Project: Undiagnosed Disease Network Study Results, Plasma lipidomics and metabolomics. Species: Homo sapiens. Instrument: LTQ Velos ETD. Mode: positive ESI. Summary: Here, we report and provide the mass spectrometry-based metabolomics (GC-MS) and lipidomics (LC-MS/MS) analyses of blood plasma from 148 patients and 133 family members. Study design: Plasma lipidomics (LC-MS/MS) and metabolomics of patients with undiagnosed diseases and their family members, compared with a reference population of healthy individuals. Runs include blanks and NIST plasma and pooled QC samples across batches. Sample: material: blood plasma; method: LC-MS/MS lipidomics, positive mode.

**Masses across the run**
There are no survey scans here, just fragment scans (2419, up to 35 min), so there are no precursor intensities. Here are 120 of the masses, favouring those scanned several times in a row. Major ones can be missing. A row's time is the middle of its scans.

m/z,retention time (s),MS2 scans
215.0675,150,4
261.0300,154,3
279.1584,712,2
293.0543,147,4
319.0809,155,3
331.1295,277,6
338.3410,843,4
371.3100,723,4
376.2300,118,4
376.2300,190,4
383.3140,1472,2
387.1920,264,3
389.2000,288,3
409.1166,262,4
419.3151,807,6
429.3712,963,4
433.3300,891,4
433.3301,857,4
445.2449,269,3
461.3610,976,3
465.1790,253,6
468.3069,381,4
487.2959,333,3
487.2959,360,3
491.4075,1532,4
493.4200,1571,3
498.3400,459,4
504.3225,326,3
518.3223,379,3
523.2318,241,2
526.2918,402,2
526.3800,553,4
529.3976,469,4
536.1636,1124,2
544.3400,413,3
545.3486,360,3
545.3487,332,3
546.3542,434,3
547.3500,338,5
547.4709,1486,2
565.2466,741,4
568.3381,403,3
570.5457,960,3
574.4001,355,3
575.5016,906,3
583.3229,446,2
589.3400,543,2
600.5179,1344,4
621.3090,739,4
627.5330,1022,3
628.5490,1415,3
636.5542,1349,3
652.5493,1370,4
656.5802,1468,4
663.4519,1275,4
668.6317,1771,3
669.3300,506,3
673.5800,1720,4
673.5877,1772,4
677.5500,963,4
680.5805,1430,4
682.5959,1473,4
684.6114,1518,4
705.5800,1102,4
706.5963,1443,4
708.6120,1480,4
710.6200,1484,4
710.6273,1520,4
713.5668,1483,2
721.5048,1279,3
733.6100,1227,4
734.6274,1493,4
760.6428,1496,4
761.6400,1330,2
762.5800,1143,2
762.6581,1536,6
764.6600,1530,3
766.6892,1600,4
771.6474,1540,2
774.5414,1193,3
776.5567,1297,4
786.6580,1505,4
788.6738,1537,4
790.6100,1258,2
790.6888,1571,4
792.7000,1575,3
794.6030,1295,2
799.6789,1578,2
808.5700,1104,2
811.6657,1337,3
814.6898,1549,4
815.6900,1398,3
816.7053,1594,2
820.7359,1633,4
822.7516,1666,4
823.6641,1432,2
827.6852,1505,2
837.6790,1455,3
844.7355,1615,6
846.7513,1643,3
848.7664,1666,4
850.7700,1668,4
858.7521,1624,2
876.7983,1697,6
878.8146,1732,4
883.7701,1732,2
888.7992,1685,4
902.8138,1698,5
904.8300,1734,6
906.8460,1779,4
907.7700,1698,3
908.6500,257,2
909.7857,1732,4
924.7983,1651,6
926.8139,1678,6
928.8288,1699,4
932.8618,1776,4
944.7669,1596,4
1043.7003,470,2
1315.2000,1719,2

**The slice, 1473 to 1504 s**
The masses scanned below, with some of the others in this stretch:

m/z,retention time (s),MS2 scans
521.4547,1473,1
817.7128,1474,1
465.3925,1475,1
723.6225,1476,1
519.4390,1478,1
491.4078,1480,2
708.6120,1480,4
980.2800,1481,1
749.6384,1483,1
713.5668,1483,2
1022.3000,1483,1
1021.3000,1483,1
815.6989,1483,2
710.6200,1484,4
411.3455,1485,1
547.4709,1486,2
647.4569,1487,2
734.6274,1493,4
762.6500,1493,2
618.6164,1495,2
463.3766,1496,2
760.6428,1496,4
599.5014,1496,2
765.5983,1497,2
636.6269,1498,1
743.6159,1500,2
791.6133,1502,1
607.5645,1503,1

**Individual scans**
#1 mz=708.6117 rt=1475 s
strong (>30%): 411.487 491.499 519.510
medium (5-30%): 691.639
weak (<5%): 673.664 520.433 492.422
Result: Composition C43H82NO6+; not identified further. This scan alone may not settle the call.

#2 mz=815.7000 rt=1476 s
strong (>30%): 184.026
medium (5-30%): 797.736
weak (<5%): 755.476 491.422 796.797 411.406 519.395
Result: Best ion formula, uncertain: C47H96N2O6P+. This scan alone may not settle the call.

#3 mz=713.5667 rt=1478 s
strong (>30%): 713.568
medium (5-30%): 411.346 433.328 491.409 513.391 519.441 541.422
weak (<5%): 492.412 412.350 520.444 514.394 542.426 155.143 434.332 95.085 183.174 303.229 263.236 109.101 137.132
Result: Best ion formula, uncertain: C43H78NaO6+.
Annotated peaks:
  713.568 C43H78NaO6+ (precursor)
  541.422 C33H58NaO4+
  519.441 C33H59O4+
  513.391 C31H54NaO4+
  491.409 C31H55O4+
  433.328 C25H46NaO4+
  411.346 C25H47O4+
  303.229 C18H32NaO2+
  263.236 C18H31O+
  183.174 C12H23O+
  155.143 C10H19O+
  137.132 C10H17+
  109.101 C8H13+
  95.085 C7H11+

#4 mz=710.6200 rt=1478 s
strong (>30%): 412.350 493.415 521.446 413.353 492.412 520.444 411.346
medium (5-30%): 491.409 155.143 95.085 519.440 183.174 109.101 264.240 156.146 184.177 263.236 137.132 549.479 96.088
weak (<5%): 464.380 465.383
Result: By mass alone: 155.143 C10H19O+, 137.132 C10H17+, 109.101 C8H13+, 95.085 C7H11+. Formula: undetermined. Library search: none.

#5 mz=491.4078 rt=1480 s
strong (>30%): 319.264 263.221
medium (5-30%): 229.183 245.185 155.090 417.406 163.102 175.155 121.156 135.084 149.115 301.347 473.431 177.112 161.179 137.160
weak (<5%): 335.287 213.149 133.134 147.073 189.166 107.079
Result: Best ion formula, uncertain: C31H55O4+.

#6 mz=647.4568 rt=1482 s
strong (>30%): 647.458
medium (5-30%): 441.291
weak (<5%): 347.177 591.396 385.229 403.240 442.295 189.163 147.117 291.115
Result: [M+H]+ of C42H63O3P; best candidate, uncertain: Irgafos 168, CC(C)(C)c1ccc(OP(Oc2ccc(C(C)(C)C)cc2C(C)(C)C)Oc2ccc(C(C)(C)C)cc2C(C)(C)C)c(C(C)(C)C)c1. (p = 0.61). Class: Benzene and substituted derivatives.
Annotated peaks:
  647.458 C42H64O3P+ (precursor)
  591.396 C38H56O3P+
  403.240 C24H36O3P+
  347.177 C20H28O3P+
  291.115 C16H20O3P+
  189.163 C14H21+
  147.117 C11H15+
Candidates for C42H63O3P [M+H]+, with the chance of each:
  Irgafos 168, CC(C)(C)c1ccc(OP(Oc2ccc(C(C)(C)C)cc2C(C)(C)C)Oc2ccc(C(C)(C)C)cc2C(C)(C)C)c(C(C)(C)C)c1 (0.61)
  tris(3,5-ditert-butylphenyl) phosphite, CC(C)(C)c1cc(OP(Oc2cc(C(C)(C)C)cc(C(C)(C)C)c2)Oc2cc(C(C)(C)C)cc(C(C)(C)C)c2)cc(C(C)(C)C)c1 (0.07)
  none of these (0.32)

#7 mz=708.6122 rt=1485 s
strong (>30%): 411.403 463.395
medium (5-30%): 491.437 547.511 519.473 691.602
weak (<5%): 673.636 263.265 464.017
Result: Composition C43H82NO6+; not identified further. This scan alone may not settle the call.

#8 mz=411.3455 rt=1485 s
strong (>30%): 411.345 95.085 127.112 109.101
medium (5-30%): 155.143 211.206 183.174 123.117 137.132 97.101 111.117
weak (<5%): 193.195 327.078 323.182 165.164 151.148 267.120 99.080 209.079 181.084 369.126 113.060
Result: Best ion formula, uncertain: C25H47O4+.
Annotated peaks:
  411.345 C25H47O4+ (precursor)
  211.206 C14H27O+
  193.195 C14H25+
  183.174 C12H23O+
  165.164 C12H21+
  155.143 C10H19O+
  137.132 C10H17+
  127.112 C8H15O+
  123.117 C9H15+
  111.117 C8H15+
  109.101 C8H13+
  97.101 C7H13+
  95.085 C7H11+

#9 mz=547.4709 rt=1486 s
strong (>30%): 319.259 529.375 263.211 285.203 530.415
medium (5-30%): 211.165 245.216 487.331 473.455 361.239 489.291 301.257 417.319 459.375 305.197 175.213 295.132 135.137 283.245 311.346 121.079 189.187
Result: Composition C35H63O4+; not identified further. This scan alone may not settle the call.

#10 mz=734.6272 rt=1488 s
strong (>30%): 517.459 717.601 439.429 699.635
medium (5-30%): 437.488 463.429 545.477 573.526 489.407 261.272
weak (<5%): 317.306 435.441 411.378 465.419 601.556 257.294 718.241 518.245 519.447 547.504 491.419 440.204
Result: Best ion formula, uncertain: C45H84NO6+. (p = 0.83).
Annotated peaks:
  717.601 C45H81O6+
  545.477 C32H65O6+
  517.459 C34H61O3+
  439.429 C32H55+

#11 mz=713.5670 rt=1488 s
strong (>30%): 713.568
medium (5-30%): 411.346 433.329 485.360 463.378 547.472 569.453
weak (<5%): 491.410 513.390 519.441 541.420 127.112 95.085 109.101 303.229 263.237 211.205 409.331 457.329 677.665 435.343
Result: Best ion formula, uncertain: C43H78NaO6+.
Annotated peaks:
  713.568 C43H78NaO6+ (precursor)
  569.453 C35H62NaO4+
  547.472 C35H63O4+
  541.420 C33H58NaO4+
  519.441 C33H59O4+
  513.390 C31H54NaO4+
  491.410 C31H55O4+
  485.360 C29H50NaO4+
  463.378 C29H51O4+
  457.329 C27H46NaO4+
  433.329 C25H46NaO4+
  411.346 C25H47O4+
  409.331 C25H45O4+
  303.229 C18H32NaO2+
  263.237 C18H31O+
  211.205 C14H27O+
  127.112 C8H15O+
  109.101 C8H13+
  95.085 C7H11+

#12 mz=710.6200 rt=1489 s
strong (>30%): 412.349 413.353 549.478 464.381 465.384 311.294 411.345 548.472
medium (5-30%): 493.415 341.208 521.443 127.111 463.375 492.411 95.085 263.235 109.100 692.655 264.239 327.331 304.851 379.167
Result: By mass alone: 127.111 C8H15O+, 109.100 C8H13+, 95.085 C7H11+. Formula: undetermined. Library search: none.

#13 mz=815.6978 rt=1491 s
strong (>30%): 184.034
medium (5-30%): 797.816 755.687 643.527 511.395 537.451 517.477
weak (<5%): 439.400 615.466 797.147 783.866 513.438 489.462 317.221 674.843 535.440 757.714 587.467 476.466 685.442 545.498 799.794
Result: Best ion formula, uncertain: C47H96N2O6P+.

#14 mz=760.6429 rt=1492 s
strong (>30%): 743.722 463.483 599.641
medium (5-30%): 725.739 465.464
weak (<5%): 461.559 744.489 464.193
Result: Best ion formula, uncertain: C47H86NO6+. Some main peaks are unassigned, so the spectrum may be mixed.

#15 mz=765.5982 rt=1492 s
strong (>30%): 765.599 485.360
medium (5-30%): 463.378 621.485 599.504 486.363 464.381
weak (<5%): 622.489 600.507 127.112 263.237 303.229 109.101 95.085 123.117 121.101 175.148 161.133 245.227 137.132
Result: Best ion formula, uncertain: C47H82NaO6+.
Annotated peaks:
  765.599 C47H82NaO6+ (precursor)
  621.485 C39H66NaO4+
  599.504 C39H67O4+
  463.378 C29H51O4+
  303.229 C18H32NaO2+
  263.237 C18H31O+
  127.112 C8H15O+
  109.101 C8H13+
  95.085 C7H11+

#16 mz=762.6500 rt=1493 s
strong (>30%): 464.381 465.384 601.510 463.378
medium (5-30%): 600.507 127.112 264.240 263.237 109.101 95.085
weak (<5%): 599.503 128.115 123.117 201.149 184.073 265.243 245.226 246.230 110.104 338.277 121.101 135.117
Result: By mass alone: 127.112 C8H15O+, 109.101 C8H13+, 95.085 C7H11+. Formula: undetermined. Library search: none.

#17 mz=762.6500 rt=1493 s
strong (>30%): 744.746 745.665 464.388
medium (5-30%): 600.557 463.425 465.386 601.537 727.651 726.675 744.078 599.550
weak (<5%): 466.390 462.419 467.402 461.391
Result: Best ion formula, uncertain: C47H86NO6+. What was isolated is the M+2 isotope of that ion.

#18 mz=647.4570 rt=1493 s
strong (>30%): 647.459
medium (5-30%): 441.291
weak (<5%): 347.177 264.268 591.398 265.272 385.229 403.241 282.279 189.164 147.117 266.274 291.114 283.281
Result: Ion C42H64O3P+, likely [M+H]+ of C42H63O3P; structure open. (p = 0.84). Class: Benzene and substituted derivatives.
Annotated peaks:
  647.459 C42H64O3P+ (precursor)
  347.177 C20H28O3P+
  291.114 C16H20O3P+
  189.164 C14H21+
  147.117 C11H15+

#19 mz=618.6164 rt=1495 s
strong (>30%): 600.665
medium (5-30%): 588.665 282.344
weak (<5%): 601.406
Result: Likely inorganic or metal-containing ion. (p = 0.80)

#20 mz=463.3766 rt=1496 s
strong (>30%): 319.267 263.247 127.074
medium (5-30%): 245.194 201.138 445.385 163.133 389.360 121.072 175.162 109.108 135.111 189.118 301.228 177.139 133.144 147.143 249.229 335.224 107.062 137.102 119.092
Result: Composition C29H51O4+; not identified further. This scan alone may not settle the call.

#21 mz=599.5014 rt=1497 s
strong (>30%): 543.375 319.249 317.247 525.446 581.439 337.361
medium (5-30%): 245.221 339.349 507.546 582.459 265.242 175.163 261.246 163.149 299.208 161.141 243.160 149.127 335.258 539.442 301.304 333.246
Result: Best ion formula, uncertain: C39H67O4+.

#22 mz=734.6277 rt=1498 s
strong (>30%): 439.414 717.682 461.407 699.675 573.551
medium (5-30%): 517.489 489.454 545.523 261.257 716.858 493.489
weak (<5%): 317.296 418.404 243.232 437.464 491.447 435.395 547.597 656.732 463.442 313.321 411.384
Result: Best ion formula, uncertain: C45H84NO6+. This scan alone may not settle the call.

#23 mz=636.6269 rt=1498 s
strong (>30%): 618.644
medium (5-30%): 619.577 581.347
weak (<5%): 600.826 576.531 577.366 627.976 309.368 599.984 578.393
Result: Best ion formula, uncertain: C41H82NO3+. Some main peaks are unassigned, so the spectrum may be mixed.

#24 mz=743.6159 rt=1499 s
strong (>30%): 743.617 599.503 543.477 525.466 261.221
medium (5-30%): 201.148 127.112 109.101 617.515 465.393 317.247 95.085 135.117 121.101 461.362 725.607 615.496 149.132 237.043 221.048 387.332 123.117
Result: Ion C47H83O6+, likely [M+H]+ of C47H82O6; structure open. (p = 0.85).
Annotated peaks:
  743.617 C47H83O6+ (precursor)
  725.607 C47H81O5+
  615.496 C39H67O5+
  599.503 C39H67O4+
  543.477 C36H63O3+
  525.466 C36H61O2+
  465.393 C29H53O4+
  461.362 C29H49O4+
  317.247 C21H33O2+
  261.221 C18H29O+
  201.148 C11H21O3+
  149.132 C11H17+
  135.117 C10H15+
  127.112 C8H15O+
  123.117 C9H15+
  121.101 C9H13+
  109.101 C8H13+
  95.085 C7H11+

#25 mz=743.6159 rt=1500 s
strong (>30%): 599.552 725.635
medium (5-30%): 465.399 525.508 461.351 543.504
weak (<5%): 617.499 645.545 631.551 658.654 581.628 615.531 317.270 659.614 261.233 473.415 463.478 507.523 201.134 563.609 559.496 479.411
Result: Ion C47H83O6+, likely [M+H]+ of C47H82O6; structure open. This scan alone may not settle the call. (p = 0.79).
Annotated peaks:
  645.545 C41H73O5+
  599.552 C44H71+

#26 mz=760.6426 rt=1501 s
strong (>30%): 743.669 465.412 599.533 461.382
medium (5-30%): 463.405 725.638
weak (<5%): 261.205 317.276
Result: Appears at about the same time as scan 24, and the two masses fit one molecule, C47H82O6, as [M+H]+ there and [M+NH4]+ here. That would make the ion C47H86NO6+.

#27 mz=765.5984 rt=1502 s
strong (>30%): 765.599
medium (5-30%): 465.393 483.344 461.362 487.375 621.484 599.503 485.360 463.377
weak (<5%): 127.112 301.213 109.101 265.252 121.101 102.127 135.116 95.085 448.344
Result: Comes out with scan 24, and together they fit one molecule, C47H82O6, as [M+H]+ there and [M+Na]+ here. That would make the ion C47H82NaO6+.
Annotated peaks:
  765.599 C47H82NaO6+ (precursor)
  621.484 C39H66NaO4+
  599.503 C39H67O4+
  487.375 C29H52NaO4+
  485.360 C29H50NaO4+
  483.344 C29H48NaO4+
  465.393 C29H53O4+
  463.377 C29H51O4+
  461.362 C29H49O4+
  301.213 C18H30NaO2+
  265.252 C18H33O+
  135.116 C10H15+
  127.112 C8H15O+
  121.101 C9H13+
  109.101 C8H13+
  95.085 C7H11+

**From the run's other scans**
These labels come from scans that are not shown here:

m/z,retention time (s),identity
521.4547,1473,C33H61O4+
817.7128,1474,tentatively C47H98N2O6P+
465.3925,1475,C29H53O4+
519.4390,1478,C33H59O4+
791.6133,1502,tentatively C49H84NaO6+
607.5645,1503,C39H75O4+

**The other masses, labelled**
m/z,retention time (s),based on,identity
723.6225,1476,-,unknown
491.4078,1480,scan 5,tentatively C31H55O4+
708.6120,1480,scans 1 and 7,probably C43H82NO6+
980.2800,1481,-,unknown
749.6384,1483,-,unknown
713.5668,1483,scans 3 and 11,tentatively C43H78NaO6+
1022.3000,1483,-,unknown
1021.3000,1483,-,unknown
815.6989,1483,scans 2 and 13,tentatively C47H96N2O6P+
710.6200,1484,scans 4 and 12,unknown
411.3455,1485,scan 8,tentatively C25H47O4+
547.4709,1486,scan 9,probably C35H63O4+
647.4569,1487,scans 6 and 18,"tentatively Irgafos 168, C42H63O3P [M+H]+, usually a lab contaminant"
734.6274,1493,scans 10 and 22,tentatively C45H84NO6+
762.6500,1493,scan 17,perhaps an isotope peak of C47H86NO6+
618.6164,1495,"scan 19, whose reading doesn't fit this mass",unknown
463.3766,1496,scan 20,probably C29H51O4+
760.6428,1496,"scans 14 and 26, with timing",probably [M+NH4]+ of the molecule that gives 743.6159 (C47H82O6)
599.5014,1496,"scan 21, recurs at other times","tentatively C39H67O4+ (perhaps background, or a peak's tail)"
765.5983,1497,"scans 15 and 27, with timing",probably [M+Na]+ of the molecule that gives 743.6159 (C47H82O6)
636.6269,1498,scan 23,tentatively C41H82NO3+ (the spectrum may be mixed)
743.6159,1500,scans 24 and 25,probably C47H82O6 [M+H]+

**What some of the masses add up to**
- At 1500 s, 3 masses probably come from one molecule, C47H82O6: 743.6159 [M+H]+, 765.5983 [M+Na]+ and 760.6428 [M+NH4]+.